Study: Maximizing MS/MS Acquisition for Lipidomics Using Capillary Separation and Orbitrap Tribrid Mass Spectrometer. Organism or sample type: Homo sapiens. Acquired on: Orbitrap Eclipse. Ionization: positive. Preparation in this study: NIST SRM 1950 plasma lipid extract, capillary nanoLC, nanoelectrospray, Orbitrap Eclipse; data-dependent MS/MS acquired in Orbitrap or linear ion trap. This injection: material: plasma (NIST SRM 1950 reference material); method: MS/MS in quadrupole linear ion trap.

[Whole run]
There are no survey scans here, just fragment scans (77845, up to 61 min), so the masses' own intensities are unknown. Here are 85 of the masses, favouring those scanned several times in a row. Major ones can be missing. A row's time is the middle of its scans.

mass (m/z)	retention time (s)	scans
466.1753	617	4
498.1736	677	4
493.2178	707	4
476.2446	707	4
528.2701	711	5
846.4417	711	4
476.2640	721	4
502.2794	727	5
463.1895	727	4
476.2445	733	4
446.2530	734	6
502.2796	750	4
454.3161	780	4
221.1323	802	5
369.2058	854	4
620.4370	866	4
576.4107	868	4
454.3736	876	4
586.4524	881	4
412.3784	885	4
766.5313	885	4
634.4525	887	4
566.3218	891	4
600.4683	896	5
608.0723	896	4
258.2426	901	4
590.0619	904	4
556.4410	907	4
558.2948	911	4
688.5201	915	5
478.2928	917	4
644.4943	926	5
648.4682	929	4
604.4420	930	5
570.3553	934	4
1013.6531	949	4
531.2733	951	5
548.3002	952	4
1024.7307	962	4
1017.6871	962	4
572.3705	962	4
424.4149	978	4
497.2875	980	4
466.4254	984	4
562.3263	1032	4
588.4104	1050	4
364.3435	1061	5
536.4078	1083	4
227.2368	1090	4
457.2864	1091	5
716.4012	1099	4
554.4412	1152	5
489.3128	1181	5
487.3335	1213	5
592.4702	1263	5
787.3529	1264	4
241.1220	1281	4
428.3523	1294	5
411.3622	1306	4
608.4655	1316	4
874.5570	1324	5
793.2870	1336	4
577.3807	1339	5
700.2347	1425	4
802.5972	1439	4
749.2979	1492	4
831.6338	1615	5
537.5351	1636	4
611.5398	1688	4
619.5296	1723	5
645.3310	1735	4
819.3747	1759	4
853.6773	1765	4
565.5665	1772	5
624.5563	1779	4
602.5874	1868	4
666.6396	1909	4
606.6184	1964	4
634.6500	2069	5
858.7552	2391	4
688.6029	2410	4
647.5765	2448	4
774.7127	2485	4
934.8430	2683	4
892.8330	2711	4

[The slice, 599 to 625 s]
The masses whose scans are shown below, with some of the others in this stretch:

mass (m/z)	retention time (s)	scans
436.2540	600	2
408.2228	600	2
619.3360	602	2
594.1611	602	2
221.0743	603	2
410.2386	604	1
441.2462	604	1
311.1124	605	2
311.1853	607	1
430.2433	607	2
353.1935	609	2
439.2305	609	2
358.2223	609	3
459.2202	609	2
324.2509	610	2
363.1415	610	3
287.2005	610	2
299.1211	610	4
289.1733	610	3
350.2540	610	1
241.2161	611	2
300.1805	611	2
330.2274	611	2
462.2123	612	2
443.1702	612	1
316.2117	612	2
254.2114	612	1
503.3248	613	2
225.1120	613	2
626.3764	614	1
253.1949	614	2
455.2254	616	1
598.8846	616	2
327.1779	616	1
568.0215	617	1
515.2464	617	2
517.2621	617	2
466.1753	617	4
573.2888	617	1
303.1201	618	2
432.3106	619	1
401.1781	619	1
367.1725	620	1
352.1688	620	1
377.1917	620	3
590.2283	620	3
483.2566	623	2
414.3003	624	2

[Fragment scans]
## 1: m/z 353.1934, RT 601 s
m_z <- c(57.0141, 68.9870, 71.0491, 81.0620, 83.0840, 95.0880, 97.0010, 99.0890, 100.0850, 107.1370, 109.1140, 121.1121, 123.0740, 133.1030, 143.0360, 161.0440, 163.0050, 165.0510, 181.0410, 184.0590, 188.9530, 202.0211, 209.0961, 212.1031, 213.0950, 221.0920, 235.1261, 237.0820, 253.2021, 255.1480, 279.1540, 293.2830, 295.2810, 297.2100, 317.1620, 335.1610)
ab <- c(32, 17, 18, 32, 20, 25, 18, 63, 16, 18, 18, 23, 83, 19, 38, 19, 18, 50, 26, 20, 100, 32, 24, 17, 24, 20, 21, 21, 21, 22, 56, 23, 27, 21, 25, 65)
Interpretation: Formula: undetermined. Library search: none.

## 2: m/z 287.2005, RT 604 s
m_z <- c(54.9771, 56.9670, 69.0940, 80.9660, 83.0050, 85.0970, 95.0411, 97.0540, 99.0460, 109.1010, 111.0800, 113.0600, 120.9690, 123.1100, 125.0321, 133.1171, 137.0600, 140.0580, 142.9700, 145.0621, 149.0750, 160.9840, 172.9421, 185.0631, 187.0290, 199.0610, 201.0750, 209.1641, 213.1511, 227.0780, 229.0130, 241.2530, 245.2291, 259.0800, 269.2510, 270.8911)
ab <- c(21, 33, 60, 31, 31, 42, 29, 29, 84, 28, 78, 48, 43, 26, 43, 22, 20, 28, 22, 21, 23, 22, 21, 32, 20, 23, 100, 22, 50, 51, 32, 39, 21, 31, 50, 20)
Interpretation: Formula: undetermined. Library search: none.

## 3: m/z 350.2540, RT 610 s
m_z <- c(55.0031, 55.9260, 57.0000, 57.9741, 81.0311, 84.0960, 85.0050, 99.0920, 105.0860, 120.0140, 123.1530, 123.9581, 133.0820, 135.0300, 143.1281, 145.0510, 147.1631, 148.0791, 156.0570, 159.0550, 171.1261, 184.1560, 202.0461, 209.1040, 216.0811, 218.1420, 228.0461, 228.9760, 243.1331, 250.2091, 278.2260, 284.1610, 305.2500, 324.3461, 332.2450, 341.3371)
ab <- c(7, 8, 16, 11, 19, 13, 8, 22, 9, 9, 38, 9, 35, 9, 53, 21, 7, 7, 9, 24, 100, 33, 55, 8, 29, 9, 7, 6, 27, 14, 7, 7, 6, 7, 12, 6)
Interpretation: Formula: undetermined. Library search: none.

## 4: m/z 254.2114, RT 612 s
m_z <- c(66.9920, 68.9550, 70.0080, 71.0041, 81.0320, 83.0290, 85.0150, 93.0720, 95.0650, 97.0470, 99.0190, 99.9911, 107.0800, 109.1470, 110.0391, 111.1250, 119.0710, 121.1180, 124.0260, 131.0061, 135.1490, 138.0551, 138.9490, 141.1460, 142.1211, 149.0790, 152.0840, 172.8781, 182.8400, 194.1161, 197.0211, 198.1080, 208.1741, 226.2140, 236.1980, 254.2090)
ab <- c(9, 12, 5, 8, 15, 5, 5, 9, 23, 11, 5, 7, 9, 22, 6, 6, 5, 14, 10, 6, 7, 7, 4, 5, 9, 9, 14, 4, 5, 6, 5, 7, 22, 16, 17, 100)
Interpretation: Formula: undetermined. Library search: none.

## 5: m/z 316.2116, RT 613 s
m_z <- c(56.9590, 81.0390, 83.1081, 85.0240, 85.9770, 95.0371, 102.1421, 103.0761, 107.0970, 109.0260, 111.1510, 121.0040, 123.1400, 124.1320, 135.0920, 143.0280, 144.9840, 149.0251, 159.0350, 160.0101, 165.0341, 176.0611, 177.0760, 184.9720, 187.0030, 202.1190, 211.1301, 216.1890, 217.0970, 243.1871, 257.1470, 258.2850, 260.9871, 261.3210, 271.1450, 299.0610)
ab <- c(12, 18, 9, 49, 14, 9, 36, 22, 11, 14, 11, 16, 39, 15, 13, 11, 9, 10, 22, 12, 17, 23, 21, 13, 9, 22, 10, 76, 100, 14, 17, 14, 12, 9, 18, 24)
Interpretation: Ion formula probably C16H30NO5+. Much of the strong signal is not assigned to this ion.

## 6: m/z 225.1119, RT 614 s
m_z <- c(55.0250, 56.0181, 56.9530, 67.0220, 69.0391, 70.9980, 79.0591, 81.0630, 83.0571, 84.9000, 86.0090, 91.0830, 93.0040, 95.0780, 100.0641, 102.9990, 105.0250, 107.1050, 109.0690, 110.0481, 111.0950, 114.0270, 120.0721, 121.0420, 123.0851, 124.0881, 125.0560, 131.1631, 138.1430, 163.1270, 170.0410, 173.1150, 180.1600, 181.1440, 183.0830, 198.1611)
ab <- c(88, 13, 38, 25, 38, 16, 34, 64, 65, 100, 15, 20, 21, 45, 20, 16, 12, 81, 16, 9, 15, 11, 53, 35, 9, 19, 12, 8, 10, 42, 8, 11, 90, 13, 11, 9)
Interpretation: The ion is C12H17O4+. A better scan would help confirm this. Much of the strong signal is not assigned to this ion.

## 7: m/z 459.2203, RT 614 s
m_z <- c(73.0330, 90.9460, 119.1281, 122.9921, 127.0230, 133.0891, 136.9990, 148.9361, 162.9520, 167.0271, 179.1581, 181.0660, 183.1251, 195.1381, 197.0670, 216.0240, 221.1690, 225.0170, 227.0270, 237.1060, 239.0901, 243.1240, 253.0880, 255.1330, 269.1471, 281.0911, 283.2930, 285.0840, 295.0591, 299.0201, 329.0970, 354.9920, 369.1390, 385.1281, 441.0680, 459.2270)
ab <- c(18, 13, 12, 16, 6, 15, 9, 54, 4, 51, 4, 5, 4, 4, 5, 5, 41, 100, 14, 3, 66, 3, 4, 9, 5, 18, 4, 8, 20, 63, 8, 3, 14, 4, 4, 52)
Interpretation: Likely siloxane background ion. A better scan would help confirm this.

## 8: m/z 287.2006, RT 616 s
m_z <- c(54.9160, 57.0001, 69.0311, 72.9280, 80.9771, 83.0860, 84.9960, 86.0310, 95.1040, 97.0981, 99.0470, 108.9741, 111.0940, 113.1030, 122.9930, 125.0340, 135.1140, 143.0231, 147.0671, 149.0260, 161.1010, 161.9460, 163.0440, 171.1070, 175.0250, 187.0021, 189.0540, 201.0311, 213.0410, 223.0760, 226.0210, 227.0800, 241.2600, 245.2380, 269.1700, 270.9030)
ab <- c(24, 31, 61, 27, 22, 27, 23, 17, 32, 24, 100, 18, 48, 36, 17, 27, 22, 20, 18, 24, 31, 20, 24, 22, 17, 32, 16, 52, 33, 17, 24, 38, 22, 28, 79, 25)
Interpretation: Ion formula probably C19H27O2+. Much of the strong signal is not assigned to this ion.

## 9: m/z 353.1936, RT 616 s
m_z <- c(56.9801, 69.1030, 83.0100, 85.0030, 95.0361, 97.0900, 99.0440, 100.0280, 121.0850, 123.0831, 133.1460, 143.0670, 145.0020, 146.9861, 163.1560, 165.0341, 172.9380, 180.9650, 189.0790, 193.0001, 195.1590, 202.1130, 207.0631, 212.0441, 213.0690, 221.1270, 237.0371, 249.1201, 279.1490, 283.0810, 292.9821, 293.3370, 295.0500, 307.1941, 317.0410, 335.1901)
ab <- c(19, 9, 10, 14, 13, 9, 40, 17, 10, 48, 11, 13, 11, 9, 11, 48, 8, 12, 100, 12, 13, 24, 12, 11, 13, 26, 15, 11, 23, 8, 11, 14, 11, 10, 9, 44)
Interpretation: Formula: undetermined. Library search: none.

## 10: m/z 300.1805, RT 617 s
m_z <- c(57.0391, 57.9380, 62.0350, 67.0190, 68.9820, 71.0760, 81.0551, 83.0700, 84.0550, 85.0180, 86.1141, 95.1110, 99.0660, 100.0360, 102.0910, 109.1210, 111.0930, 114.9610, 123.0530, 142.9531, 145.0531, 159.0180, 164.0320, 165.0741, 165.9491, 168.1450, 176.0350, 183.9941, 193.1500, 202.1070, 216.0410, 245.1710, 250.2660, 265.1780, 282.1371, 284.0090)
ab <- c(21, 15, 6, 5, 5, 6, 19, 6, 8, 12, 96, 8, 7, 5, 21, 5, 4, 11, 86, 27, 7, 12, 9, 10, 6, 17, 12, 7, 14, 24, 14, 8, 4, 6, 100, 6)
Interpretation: Ion formula probably C15H26NO5+. A better scan would help confirm this. Much of the strong signal is not assigned to this ion.

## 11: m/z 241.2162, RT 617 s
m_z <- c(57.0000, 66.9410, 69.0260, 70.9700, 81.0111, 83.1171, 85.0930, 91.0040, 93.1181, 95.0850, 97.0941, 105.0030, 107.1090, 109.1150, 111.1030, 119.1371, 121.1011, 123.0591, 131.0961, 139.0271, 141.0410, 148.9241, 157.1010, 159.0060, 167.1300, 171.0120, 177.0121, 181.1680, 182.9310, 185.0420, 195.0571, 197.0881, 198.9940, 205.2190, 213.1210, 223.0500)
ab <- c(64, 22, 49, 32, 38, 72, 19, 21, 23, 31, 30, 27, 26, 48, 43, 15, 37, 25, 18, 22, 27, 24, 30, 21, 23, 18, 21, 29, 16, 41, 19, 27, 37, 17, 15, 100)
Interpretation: Ion formula probably C15H29O2+. Much of the strong signal is not assigned to this ion.

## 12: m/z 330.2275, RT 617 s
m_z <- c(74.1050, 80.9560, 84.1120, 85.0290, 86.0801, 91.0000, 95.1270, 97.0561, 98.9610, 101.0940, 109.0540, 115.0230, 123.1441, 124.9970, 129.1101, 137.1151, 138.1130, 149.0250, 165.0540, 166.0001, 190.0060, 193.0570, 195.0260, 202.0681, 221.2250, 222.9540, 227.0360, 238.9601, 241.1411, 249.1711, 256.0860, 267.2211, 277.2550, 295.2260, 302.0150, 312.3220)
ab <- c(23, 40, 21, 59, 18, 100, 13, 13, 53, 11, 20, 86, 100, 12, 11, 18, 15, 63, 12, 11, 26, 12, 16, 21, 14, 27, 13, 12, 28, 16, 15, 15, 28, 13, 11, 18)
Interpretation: Ion formula probably C17H32NO5+. Much of the strong signal is not assigned to this ion.

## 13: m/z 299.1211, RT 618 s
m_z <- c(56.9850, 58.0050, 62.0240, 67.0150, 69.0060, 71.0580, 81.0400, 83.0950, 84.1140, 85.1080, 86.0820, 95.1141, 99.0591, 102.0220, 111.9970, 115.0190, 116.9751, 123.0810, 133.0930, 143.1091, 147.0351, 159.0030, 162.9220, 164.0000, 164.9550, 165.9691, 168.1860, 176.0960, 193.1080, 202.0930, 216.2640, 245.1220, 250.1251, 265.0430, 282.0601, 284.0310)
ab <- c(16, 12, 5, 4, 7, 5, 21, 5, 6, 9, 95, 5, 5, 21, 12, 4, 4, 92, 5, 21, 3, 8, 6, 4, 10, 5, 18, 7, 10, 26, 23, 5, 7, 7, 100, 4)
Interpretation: The ion is C17H19N2OS+. A better scan would help confirm this. Much of the strong signal is not assigned to this ion.

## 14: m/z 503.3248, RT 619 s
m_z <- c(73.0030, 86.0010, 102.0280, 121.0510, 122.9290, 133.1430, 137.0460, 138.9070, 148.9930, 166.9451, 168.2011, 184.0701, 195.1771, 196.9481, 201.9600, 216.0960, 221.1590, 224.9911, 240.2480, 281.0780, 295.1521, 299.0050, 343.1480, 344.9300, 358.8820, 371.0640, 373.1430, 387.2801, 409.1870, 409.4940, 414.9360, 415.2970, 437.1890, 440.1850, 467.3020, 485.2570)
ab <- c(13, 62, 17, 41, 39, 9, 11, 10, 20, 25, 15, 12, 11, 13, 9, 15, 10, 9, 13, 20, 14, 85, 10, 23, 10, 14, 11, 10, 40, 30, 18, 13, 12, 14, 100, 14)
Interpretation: Mass differences fit 2 H2O to 467.3020. Formula: undetermined. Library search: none.

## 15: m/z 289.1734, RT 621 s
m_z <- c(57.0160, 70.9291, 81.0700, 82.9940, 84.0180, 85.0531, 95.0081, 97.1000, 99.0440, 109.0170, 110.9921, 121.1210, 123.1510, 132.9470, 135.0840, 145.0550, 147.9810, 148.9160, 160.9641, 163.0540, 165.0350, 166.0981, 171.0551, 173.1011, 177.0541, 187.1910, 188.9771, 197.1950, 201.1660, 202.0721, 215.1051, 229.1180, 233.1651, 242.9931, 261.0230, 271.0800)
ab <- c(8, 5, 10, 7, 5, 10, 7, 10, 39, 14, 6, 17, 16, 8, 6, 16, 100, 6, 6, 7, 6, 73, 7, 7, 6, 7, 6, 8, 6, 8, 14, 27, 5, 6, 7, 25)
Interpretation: Formula: undetermined. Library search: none.

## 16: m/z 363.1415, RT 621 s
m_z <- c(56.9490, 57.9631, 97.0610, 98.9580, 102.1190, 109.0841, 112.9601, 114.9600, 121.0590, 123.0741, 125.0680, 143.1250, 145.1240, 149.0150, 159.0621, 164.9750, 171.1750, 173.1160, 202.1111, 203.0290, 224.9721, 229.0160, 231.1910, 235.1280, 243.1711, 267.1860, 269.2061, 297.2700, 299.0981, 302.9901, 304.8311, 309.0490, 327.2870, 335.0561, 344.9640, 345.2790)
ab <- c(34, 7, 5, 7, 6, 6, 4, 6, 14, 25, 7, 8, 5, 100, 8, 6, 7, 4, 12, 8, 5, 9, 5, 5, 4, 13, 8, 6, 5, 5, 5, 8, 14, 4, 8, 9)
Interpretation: Ion formula probably C17H24NaO7+. Much of the strong signal is not assigned to this ion.

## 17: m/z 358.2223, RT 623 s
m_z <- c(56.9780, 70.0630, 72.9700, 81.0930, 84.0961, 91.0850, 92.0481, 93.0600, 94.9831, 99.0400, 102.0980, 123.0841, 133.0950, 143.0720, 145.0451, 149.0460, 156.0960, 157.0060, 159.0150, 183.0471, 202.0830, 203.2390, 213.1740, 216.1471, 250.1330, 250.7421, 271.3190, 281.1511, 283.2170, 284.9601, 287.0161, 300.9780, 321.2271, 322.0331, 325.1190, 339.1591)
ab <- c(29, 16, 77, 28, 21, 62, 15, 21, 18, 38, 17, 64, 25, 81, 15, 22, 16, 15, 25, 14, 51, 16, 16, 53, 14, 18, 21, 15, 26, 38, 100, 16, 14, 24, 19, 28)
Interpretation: Formula: undetermined. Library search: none.

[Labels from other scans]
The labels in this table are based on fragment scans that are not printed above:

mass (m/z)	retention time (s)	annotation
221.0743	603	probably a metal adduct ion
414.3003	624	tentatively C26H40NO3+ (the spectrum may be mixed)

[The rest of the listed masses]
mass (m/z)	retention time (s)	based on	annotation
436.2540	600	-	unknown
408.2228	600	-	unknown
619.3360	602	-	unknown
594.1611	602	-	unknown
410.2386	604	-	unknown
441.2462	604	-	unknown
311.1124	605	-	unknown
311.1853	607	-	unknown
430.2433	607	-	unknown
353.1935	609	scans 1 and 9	unknown
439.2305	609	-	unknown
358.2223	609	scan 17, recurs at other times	unknown (perhaps background, or a peak's tail)
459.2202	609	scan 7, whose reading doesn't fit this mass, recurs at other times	unknown (perhaps background, or a peak's tail)
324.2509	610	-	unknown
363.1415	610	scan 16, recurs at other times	tentatively C17H24NaO7+ (the spectrum may be mixed) (perhaps background, or a peak's tail)
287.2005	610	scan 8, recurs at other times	tentatively C19H27O2+ (the spectrum may be mixed) (perhaps background, or a peak's tail)
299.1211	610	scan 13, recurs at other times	probably C17H19N2OS+ (the spectrum may be mixed) (perhaps background, or a peak's tail)
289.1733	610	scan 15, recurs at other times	unknown (perhaps background, or a peak's tail)
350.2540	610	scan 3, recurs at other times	unknown (perhaps background, or a peak's tail)
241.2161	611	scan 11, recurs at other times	tentatively C15H29O2+ (the spectrum may be mixed) (perhaps background, or a peak's tail)
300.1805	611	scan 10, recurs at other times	tentatively C15H26NO5+ (the spectrum may be mixed) (perhaps background, or a peak's tail)
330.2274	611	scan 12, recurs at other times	tentatively C17H32NO5+ (the spectrum may be mixed) (perhaps background, or a peak's tail)
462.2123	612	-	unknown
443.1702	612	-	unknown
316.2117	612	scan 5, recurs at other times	tentatively C16H30NO5+ (the spectrum may be mixed) (perhaps background, or a peak's tail)
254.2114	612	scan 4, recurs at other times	unknown (perhaps background, or a peak's tail)
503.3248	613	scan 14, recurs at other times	unknown (perhaps background, or a peak's tail)
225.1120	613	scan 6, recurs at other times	probably C12H17O4+ (the spectrum may be mixed) (perhaps background, or a peak's tail)
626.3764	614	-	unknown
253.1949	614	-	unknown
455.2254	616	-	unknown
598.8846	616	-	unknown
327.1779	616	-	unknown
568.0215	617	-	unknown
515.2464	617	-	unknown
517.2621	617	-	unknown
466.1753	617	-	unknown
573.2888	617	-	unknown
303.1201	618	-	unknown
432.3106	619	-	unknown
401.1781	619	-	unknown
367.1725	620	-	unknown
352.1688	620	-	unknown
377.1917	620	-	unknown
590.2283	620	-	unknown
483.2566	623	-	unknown